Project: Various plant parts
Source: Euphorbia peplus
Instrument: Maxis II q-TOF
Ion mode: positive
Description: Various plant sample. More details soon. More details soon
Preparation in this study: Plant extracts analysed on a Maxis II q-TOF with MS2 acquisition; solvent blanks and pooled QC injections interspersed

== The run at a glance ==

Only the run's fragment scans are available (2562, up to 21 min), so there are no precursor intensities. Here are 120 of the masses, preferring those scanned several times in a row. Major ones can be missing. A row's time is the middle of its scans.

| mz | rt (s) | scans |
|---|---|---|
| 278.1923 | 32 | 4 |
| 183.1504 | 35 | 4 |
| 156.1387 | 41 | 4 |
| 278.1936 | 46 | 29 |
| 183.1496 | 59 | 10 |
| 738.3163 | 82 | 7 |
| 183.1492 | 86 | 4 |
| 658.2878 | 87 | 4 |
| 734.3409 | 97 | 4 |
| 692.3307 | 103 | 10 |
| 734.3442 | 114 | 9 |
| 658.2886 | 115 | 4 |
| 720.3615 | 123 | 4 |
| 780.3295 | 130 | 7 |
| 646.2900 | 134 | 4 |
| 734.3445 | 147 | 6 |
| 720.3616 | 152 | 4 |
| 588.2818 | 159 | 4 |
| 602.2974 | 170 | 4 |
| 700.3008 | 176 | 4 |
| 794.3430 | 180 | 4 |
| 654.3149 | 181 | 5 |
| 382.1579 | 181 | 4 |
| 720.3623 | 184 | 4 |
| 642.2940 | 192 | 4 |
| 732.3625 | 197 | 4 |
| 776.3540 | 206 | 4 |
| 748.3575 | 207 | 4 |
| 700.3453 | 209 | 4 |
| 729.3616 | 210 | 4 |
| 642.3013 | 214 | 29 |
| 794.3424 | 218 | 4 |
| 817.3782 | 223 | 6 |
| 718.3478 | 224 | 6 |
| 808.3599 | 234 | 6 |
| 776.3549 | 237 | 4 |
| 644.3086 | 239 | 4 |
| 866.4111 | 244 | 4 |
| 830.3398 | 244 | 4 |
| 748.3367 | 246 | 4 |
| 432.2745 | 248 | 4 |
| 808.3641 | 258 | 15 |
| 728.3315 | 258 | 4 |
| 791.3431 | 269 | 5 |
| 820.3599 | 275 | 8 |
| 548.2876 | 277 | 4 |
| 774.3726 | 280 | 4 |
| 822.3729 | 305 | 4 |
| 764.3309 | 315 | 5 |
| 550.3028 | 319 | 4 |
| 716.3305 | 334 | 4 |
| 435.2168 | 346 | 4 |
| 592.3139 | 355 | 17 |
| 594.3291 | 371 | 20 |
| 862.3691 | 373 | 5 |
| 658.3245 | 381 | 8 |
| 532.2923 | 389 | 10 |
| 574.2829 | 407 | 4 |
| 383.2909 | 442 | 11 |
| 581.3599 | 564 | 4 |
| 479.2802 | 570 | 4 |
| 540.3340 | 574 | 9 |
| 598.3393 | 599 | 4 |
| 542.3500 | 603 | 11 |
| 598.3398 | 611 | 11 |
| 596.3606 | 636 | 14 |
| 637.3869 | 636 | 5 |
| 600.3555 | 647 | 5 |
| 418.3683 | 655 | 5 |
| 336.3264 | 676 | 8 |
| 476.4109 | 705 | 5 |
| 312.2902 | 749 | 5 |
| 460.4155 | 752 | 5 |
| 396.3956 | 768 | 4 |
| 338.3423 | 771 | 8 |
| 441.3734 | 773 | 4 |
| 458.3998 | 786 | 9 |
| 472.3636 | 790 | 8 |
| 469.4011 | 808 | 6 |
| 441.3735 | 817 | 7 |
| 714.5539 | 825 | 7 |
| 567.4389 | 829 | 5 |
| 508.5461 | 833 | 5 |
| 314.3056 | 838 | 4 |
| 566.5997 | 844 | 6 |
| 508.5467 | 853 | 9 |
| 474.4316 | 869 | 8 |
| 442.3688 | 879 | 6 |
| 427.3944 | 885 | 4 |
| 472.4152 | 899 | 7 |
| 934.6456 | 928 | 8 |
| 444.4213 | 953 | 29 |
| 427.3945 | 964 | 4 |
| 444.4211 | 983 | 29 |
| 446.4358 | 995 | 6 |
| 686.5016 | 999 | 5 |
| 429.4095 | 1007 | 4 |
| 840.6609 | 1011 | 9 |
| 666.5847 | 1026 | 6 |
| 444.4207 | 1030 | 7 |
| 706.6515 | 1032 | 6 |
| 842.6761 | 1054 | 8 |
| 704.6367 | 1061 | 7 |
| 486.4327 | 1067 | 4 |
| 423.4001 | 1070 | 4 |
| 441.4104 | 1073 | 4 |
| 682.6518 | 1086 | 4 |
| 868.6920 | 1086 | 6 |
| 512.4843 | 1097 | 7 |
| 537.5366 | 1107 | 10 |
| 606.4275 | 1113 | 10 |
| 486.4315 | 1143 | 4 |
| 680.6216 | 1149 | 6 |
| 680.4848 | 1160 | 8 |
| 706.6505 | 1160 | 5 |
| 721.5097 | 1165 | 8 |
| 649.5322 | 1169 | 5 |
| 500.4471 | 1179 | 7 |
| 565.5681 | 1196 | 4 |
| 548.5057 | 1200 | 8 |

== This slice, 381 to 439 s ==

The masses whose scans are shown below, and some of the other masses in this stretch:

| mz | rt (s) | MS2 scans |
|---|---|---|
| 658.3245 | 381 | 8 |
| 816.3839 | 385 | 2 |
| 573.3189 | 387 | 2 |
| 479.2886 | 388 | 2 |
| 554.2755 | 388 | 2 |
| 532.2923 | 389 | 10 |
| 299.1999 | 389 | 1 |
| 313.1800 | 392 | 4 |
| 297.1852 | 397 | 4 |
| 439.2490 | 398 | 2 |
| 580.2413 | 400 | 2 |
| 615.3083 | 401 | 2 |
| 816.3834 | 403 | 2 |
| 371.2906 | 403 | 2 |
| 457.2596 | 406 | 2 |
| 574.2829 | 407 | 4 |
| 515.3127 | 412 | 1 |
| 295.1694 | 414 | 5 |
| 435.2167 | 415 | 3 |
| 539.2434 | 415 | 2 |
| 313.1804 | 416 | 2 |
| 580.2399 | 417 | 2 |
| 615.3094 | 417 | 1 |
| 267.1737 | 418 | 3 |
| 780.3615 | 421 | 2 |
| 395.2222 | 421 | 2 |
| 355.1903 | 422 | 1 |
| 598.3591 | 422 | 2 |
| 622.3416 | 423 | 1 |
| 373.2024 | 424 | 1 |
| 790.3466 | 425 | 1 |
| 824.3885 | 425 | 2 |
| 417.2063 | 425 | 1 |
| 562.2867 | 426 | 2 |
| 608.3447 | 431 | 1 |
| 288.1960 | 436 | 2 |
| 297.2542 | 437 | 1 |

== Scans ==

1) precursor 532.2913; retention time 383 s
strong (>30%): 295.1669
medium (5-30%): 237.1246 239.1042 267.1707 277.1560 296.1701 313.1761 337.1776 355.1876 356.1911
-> Likely formula C29H38O8 ([M+NH4]+, ion C29H42NO8+). Confidence 0.93. Class: Prenol lipids.
Annotated peaks:
  237.1246 C17H17O+
  239.1042 C16H15O2+
  267.1707 C19H23O+
  277.1560 C20H21O+
  295.1669 C20H23O2+
  313.1761 C20H25O3+
  337.1776 C22H25O3+ (loss of C7H17NO5)
  355.1876 C22H27O4+ (loss of C7H15NO4)

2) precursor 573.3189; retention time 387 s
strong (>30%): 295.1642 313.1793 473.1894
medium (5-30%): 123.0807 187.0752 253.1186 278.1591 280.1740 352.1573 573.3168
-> Ion formula probably C31H45N2O8+. This ion alone may not settle the call. Confidence 0.89.
Annotated peaks:
  123.0807 C8H11O+
  187.0752 C12H11O2+
  278.1591 C12H24NO6+
  280.1740 C12H26NO6+
  295.1642 C15H23N2O4+
  313.1793 C20H25O3+
  352.1573 C21H22NO4+
  473.1894 C24H29N2O8+ (loss of C7H16)
  573.3168 C31H45N2O8+ (precursor)

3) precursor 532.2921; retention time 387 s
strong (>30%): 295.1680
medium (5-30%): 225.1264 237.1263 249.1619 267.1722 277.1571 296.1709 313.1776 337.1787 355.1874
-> Likely formula C29H38O8 ([M+NH4]+, ion C29H42NO8+). Confidence 0.93. Class: Prenol lipids.
Annotated peaks:
  225.1264 C16H17O+
  237.1263 C17H17O+
  249.1619 C19H21+
  267.1722 C19H23O+
  277.1571 C20H21O+
  295.1680 C20H23O2+
  313.1776 C20H25O3+
  337.1787 C22H25O3+ (loss of C7H17NO5)
  355.1874 C22H27O4+ (loss of C7H15NO4)

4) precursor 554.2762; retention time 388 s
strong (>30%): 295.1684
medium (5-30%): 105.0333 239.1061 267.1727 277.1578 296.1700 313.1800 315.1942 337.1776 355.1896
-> The ion is C29H41NNaO8+. This ion alone may not settle the call. Confidence 0.91.
Annotated peaks:
  105.0333 C7H5O+

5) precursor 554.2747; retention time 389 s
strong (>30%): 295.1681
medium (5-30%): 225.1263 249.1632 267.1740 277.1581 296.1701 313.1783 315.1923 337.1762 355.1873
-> The ion is C29H41NNaO8+. This ion alone may not settle the call. Confidence 0.91.

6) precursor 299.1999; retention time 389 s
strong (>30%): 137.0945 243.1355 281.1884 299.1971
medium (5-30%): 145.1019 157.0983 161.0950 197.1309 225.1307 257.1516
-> The ion is C20H27O2+. Confidence 0.91.
Annotated peaks:
  137.0945 C9H13O+ (loss of C11H14O)
  145.1019 C11H13+ (loss of C9H14O2)
  161.0950 C11H13O+ (loss of C9H14O)
  197.1309 C15H17+ (loss of C5H10O2)
  243.1355 C16H19O2+ (loss of C4H8)
  257.1516 C17H21O2+ (loss of C3H6)
  281.1884 C20H25O+ (loss of H2O)
  299.1971 C20H27O2+ (precursor)

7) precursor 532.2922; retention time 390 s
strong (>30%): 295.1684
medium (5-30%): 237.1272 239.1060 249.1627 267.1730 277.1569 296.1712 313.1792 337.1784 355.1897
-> Likely formula C29H38O8 ([M+NH4]+, ion C29H42NO8+). Confidence 0.93. Class: Prenol lipids.
Annotated peaks:
  237.1272 C17H17O+
  239.1060 C16H15O2+
  249.1627 C19H21+
  267.1730 C19H23O+
  277.1569 C20H21O+
  295.1684 C20H23O2+
  313.1792 C20H25O3+
  337.1784 C22H25O3+ (loss of C7H17NO5)
  355.1897 C22H27O4+ (loss of C7H15NO4)

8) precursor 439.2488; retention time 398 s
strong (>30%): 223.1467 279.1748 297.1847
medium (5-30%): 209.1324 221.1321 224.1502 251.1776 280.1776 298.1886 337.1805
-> Ion formula probably C27H35O5+. Confidence 0.64.
Annotated peaks:
  209.1324 C16H17+
  221.1321 C17H17+
  223.1467 C17H19+
  251.1776 C19H23+ (loss of C8H12O5)
  279.1748 C20H23O+ (loss of C7H12O4)
  297.1847 C20H25O2+ (loss of C7H10O3)
  337.1805 C22H25O3+ (loss of C5H10O2)

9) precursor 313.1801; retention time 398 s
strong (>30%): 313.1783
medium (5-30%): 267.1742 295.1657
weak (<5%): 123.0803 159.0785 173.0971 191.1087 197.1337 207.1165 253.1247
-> The ion is C20H25O3+. Confidence 0.97.
Annotated peaks:
  123.0803 C8H11O+ (loss of C12H14O2)
  159.0785 C11H11O+ (loss of C9H14O2)
  173.0971 C12H13O+ (loss of C8H12O2)
  197.1337 C15H17+ (loss of C5H8O3)
  207.1165 C16H15+ (loss of C4H10O3)
  267.1742 C19H23O+ (loss of CH2O2)
  295.1657 C20H23O2+ (loss of H2O)
  313.1783 C20H25O3+ (precursor)

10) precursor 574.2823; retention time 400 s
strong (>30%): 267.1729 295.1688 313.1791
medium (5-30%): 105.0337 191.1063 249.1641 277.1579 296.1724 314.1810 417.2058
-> [M+NH4]+ of C34H36O7; a weak lead is Ingenol 3,20-dibenzoate, CC1=CC23C(=O)C(C=C(COC(=O)c4ccccc4)C(O)C2(O)C1OC(=O)c1ccccc1)C1C(CC3C)C1(C)C or something close to it. Confidence 0.50. Class: Prenol lipids.
Annotated peaks:
  105.0337 C7H5O+
  191.1063 C12H15O2+
  249.1641 C19H21+
  267.1729 C19H23O+
  277.1579 C20H21O+
  295.1688 C20H23O2+
  313.1791 C20H25O3+
  417.2058 C27H29O4+ (loss of C7H11NO3)

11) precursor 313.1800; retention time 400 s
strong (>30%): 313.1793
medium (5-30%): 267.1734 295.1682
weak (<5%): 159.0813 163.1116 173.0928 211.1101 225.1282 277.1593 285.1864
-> The ion is C20H25O3+. Confidence 0.99.
Annotated peaks:
  159.0813 C11H11O+ (loss of C9H14O2)
  163.1116 C11H15O+ (loss of C9H10O2)
  211.1101 C15H15O+ (loss of C5H10O2)
  225.1282 C16H17O+ (loss of C4H8O2)
  267.1734 C19H23O+ (loss of CH2O2)
  277.1593 C20H21O+ (loss of 2 H2O)
  285.1864 C19H25O2+ (loss of CO)
  295.1682 C20H23O2+ (loss of H2O)
  313.1793 C20H25O3+ (precursor)

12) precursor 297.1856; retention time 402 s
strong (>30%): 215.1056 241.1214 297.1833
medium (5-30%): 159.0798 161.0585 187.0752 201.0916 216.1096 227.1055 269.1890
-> The ion is C20H25O2+. Confidence 0.99.
Annotated peaks:
  159.0798 C11H11O+ (loss of C9H14O)
  161.0585 C10H9O2+ (loss of C10H16)
  187.0752 C12H11O2+ (loss of C8H14)
  201.0916 C13H13O2+ (loss of C7H12)
  215.1056 C14H15O2+ (loss of C6H10)
  227.1055 C15H15O2+ (loss of C5H10)
  241.1214 C16H17O2+ (loss of C4H8)
  269.1890 C19H25O+ (loss of CO)
  297.1833 C20H25O2+ (precursor)

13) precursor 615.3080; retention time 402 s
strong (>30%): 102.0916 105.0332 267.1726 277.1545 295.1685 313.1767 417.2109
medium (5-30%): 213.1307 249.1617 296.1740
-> Ion formula probably C36H43N2O7+. This ion alone may not settle the call. Confidence 0.87.
Annotated peaks:
  102.0916 C5H12NO+
  105.0332 C7H5O+
  277.1545 C15H21N2O3+
  295.1685 C20H23O2+

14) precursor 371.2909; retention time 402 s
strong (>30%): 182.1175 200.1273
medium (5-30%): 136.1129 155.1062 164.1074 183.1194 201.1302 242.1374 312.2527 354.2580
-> The ion is C20H39N2O4+. Confidence 1.00. Class: Fatty Acyls.
Annotated peaks:
  136.1129 C9H14N+
  155.1062 C9H15O2+
  164.1074 C10H14NO+
  182.1175 C10H16NO2+ (loss of C10H23NO2)
  200.1273 C10H18NO3+ (loss of C10H21NO)
  242.1374 C12H20NO4+ (loss of C8H19N)
  312.2527 C18H34NO3+ (loss of C2H5NO)

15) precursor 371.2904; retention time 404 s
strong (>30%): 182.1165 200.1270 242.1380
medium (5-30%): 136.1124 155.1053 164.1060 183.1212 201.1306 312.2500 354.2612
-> The ion is C20H39N2O4+. Confidence 1.00. Class: Fatty Acyls.
Annotated peaks:
  136.1124 C9H14N+
  155.1053 C9H15O2+
  164.1060 C10H14NO+
  182.1165 C10H16NO2+ (loss of C10H23NO2)
  200.1270 C10H18NO3+ (loss of C10H21NO)
  242.1380 C12H20NO4+ (loss of C8H19N)
  312.2500 C18H34NO3+ (loss of C2H5NO)
  354.2612 C20H36NO4+ (loss of NH3)

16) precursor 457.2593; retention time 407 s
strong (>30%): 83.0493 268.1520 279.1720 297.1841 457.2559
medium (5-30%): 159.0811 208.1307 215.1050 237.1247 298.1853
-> Ion formula probably C27H37O6+. Confidence 0.51.
Annotated peaks:
  83.0493 C5H7O+
  159.0811 C11H11O+
  215.1050 C14H15O2+
  237.1247 C17H17O+
  279.1720 C20H23O+ (loss of C7H14O5)
  297.1841 C20H25O2+ (loss of C7H12O4)
  457.2559 C27H37O6+ (precursor)

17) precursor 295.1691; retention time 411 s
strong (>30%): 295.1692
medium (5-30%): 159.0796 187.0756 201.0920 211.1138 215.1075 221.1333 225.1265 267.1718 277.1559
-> The ion is C20H23O2+. Confidence 0.93.
Annotated peaks:
  159.0796 C11H11O+ (loss of C9H12O)
  187.0756 C12H11O2+ (loss of C8H12)
  201.0920 C13H13O2+ (loss of C7H10)
  215.1075 C14H15O2+ (loss of C6H8)
  221.1333 C17H17+ (loss of C3H6O2)
  225.1265 C16H17O+ (loss of C4H6O)
  267.1718 C19H23O+ (loss of CO)
  277.1559 C20H21O+ (loss of H2O)
  295.1692 C20H23O2+ (precursor)

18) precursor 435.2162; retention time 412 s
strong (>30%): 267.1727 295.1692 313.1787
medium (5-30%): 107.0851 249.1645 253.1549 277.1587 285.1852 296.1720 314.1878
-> Likely formula C27H30O5 ([M+H]+, ion C27H31O5+). Confidence 0.81.
Annotated peaks:
  107.0851 C8H11+
  249.1645 C19H21+ (loss of C8H10O5)
  253.1549 C18H21O+ (loss of C9H10O4)
  267.1727 C19H23O+ (loss of C8H8O4)
  277.1587 C20H21O+ (loss of C7H10O4)
  285.1852 C19H25O2+ (loss of C8H6O3)
  295.1692 C20H23O2+ (loss of C7H8O3)
  313.1787 C20H25O3+ (loss of C7H6O2)

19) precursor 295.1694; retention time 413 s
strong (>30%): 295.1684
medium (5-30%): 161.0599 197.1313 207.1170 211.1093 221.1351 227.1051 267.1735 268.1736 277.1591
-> The ion is C20H23O2+. Confidence 0.94.
Annotated peaks:
  161.0599 C10H9O2+ (loss of C10H14)
  197.1313 C15H17+ (loss of C5H6O2)
  207.1170 C16H15+ (loss of C4H8O2)
  211.1093 C15H15O+ (loss of C5H8O)
  227.1051 C15H15O2+ (loss of C5H8)
  267.1735 C19H23O+ (loss of CO)
  277.1591 C20H21O+ (loss of H2O)
  295.1684 C20H23O2+ (precursor)

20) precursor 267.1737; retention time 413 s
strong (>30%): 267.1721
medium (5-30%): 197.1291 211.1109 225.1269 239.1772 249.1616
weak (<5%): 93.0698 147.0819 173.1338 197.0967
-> Ion formula probably C19H23O+. Confidence 0.82.
Annotated peaks:
  93.0698 C7H9+ (loss of C12H14O)
  147.0819 C10H11O+ (loss of C9H12)
  173.1338 C13H17+ (loss of C6H6O)
  197.0967 C14H13O+ (loss of C5H10)
  211.1109 C15H15O+ (loss of C4H8)
  225.1269 C16H17O+ (loss of C3H6)
  239.1772 C18H23+ (loss of CO)
  249.1616 C19H21+ (loss of H2O)
  267.1721 C19H23O+ (precursor)

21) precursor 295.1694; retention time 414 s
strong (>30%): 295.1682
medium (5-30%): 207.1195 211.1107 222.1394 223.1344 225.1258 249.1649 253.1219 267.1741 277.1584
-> The ion is C20H23O2+. Confidence 0.98.
Chance of each structure for C20H22O2 [M+H]+:
  0.13 Norgestrienone, C#CC1(O)CCC2C3CCC4=CC(=O)CCC4=C3C=CC21C
  0.87 something else
Annotated peaks:
  211.1107 C15H15O+ (loss of C5H8O)
  225.1258 C16H17O+ (loss of C4H6O)
  249.1649 C19H21+ (loss of CH2O2)
  253.1219 C17H17O2+ (loss of C3H6)
  267.1741 C19H23O+ (loss of CO)
  277.1584 C20H21O+ (loss of H2O)
  295.1682 C20H23O2+ (precursor)

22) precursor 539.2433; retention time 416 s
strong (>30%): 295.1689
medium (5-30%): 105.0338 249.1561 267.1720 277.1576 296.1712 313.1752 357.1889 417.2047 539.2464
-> Ion formula probably C34H35O6+. Confidence 0.58. Class: Prenol lipids.
Annotated peaks:
  105.0338 C7H5O+
  267.1720 C19H23O+
  277.1576 C20H21O+
  295.1689 C20H23O2+
  313.1752 C20H25O3+
  417.2047 C27H29O4+ (loss of C7H6O2)
  539.2464 C34H35O6+ (precursor)

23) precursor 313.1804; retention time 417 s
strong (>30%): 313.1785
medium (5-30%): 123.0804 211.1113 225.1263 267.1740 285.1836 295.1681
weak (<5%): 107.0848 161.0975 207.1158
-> Ion formula probably C20H25O3+. Confidence 0.74.
Annotated peaks:
  107.0848 C8H11+
  123.0804 C8H11O+ (loss of C12H14O2)
  161.0975 C11H13O+ (loss of C9H12O2)
  207.1158 C16H15+ (loss of C4H10O3)
  211.1113 C15H15O+ (loss of C5H10O2)
  225.1263 C16H17O+ (loss of C4H8O2)
  267.1740 C19H23O+ (loss of CH2O2)
  285.1836 C19H25O2+ (loss of CO)
  295.1681 C20H23O2+ (loss of H2O)
  313.1785 C20H25O3+ (precursor)

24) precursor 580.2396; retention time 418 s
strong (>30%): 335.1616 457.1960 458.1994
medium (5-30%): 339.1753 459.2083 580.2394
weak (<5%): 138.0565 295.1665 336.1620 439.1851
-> Candidate ion formulas, none certain: C28H38NO12+ 0.30. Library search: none.

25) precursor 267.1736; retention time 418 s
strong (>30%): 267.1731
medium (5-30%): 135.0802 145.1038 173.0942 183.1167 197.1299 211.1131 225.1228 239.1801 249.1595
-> Ion formula probably C19H23O+.

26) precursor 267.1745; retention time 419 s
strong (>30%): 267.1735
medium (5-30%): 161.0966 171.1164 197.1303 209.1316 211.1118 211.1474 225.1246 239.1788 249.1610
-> Ion formula probably C19H23O+. Confidence 0.87.
Annotated peaks:
  161.0966 C11H13O+ (loss of C8H10)
  171.1164 C13H15+ (loss of C6H8O)
  197.1303 C15H17+ (loss of C4H6O)
  209.1316 C16H17+ (loss of C3H6O)
  211.1118 C15H15O+ (loss of C4H8)
  211.1474 C16H19+ (loss of C3H4O)
  225.1246 C16H17O+ (loss of C3H6)
  239.1788 C18H23+ (loss of CO)
  249.1610 C19H21+ (loss of H2O)
  267.1735 C19H23O+ (precursor)

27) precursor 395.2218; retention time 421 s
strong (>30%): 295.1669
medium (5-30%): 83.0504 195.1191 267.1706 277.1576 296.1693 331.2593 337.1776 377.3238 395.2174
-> Ion formula probably C25H31O4+. Confidence 0.72.
Annotated peaks:
  83.0504 C5H7O+
  267.1706 C19H23O+ (loss of C6H8O3)
  277.1576 C20H21O+ (loss of C5H10O3)
  295.1669 C20H23O2+ (loss of C5H8O2)
  337.1776 C22H25O3+ (loss of C3H6O)
  395.2174 C25H31O4+ (precursor)

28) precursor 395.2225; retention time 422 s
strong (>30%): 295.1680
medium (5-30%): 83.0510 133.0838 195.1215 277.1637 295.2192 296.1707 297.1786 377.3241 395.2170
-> Ion formula probably C25H31O4+. This scan alone may not settle the call. Confidence 0.71.
Annotated peaks:
  295.1680 C20H23O2+ (loss of C5H8O2)
  395.2170 C25H31O4+ (precursor)

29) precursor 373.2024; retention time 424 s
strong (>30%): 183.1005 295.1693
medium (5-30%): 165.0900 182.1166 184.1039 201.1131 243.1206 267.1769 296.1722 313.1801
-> Ion formula probably C22H29O5+. Confidence 0.87.
Annotated peaks:
  165.0900 C10H13O2+
  183.1005 C10H15O3+ (loss of C12H14O2)
  201.1131 C10H17O4+ (loss of C12H12O)
  243.1206 C12H19O5+ (loss of C10H10)
  295.1693 C20H23O2+ (loss of C2H6O3)
  313.1801 C20H25O3+ (loss of C2H4O2)

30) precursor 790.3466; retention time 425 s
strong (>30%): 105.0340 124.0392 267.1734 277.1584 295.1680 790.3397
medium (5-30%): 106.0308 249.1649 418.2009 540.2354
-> Likely formula C43H51NO13 ([M+H]+, ion C43H52NO13+). Confidence 0.94.
Annotated peaks:
  105.0340 C7H5O+
  124.0392 C6H6NO2+
  249.1649 C19H21+
  267.1734 C19H23O+
  277.1584 C20H21O+
  295.1680 C20H23O2+
  540.2354 C33H34NO6+
  790.3397 C43H52NO13+ (precursor)

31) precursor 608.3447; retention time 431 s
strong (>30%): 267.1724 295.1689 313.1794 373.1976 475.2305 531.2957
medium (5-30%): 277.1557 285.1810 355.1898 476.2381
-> The ion is C32H50NO10+. Confidence 1.00. Class: Prenol lipids.
Annotated peaks:
  267.1724 C19H23O+
  277.1557 C20H21O+
  285.1810 C19H25O2+
  295.1689 C20H23O2+
  313.1794 C20H25O3+
  355.1898 C22H27O4+
  373.1976 C22H29O5+
  475.2305 C26H35O8+ (loss of C6H15NO2)
  476.2381 C29H34NO5+
  531.2957 C30H43O8+ (loss of C2H7NO2)

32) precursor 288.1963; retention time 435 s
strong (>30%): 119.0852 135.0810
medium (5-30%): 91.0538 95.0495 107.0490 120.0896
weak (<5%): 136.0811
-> Likely formula C18H22O2 ([M+NH4]+, ion C18H26NO2+). Confidence 0.98. Class: Benzene and substituted derivatives.
Chance of each structure for C18H22O2 [M+NH4]+:
  0.10 Dicumyl peroxide, CC(C)(OOC(C)(C)c1ccccc1)c1ccccc1
  0.90 something else
Annotated peaks:
  91.0538 C7H7+ (loss of C11H19NO2)
  95.0495 C6H7O+ (loss of C12H19NO)
  107.0490 C7H7O+ (loss of C11H19NO)
  119.0852 C9H11+ (loss of C9H15NO2)
  135.0810 C9H11O+ (loss of C9H15NO)

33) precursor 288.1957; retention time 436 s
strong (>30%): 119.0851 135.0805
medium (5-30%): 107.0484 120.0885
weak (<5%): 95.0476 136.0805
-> Likely formula C18H22O2 ([M+NH4]+, ion C18H26NO2+). Confidence 0.98. Class: Benzene and substituted derivatives.
Chance of each structure for C18H22O2 [M+NH4]+:
  0.10 Dicumyl peroxide, CC(C)(OOC(C)(C)c1ccccc1)c1ccccc1
  0.90 something else
Annotated peaks:
  95.0476 C6H7O+ (loss of C12H19NO)
  107.0484 C7H7O+ (loss of C11H19NO)
  119.0851 C9H11+ (loss of C9H15NO2)
  135.0805 C9H11O+ (loss of C9H15NO)

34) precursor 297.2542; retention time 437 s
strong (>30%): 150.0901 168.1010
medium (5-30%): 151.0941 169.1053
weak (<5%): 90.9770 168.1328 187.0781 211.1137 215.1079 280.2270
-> Likely formula C17H29NO2 ([M+NH4]+, ion C17H33N2O2+). Confidence 0.73.
Annotated peaks:
  150.0901 C9H12NO+
  168.1010 C9H14NO2+ (loss of C8H19N)

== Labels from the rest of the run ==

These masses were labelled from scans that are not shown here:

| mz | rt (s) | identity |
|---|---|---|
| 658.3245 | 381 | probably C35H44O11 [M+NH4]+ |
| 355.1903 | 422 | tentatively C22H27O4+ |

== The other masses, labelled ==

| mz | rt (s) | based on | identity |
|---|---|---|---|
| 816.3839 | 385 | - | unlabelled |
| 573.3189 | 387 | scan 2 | tentatively C31H45N2O8+ |
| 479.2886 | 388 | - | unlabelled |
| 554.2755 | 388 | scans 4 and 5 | probably C29H41NNaO8+ |
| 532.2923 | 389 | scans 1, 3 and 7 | probably C29H38O8 [M+NH4]+ |
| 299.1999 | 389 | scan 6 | C20H27O2+ |
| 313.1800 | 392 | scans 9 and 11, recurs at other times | C20H25O3+ (perhaps background, or a peak's tail) |
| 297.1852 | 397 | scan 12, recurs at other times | C20H25O2+ (perhaps background, or a peak's tail) |
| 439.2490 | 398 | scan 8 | tentatively C27H35O5+ |
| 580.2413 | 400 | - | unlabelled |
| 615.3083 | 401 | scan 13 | tentatively C36H43N2O7+ |
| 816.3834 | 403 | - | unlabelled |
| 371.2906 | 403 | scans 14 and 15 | C20H39N2O4+ |
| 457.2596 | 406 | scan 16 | tentatively C27H37O6+ |
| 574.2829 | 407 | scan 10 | tentatively Ingenol 3,20-dibenzoate or an isomer, C34H36O7 [M+NH4]+ |
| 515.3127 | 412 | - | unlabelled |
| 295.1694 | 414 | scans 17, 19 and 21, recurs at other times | C20H23O2+ (perhaps background, or a peak's tail) |
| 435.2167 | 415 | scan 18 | probably C27H30O5 [M+H]+ |
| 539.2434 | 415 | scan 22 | tentatively C34H35O6+ |
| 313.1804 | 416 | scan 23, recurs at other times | tentatively C20H25O3+ (perhaps background, or a peak's tail) |
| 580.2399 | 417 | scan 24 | unlabelled |
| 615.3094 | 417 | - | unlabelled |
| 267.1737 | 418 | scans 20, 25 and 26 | tentatively C19H23O+ |
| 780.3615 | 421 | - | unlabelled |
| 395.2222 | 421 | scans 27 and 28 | tentatively C25H31O4+ |
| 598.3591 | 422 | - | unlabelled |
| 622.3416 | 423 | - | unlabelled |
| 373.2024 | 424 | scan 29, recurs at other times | tentatively C22H29O5+ (perhaps background, or a peak's tail) |
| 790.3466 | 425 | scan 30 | probably C43H51NO13 [M+H]+ |
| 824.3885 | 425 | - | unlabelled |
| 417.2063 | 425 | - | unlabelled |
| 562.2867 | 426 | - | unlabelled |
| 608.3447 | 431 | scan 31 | C32H50NO10+ |
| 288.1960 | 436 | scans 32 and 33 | probably C18H22O2 [M+NH4]+ |
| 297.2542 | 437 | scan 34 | probably C17H29NO2 [M+NH4]+ |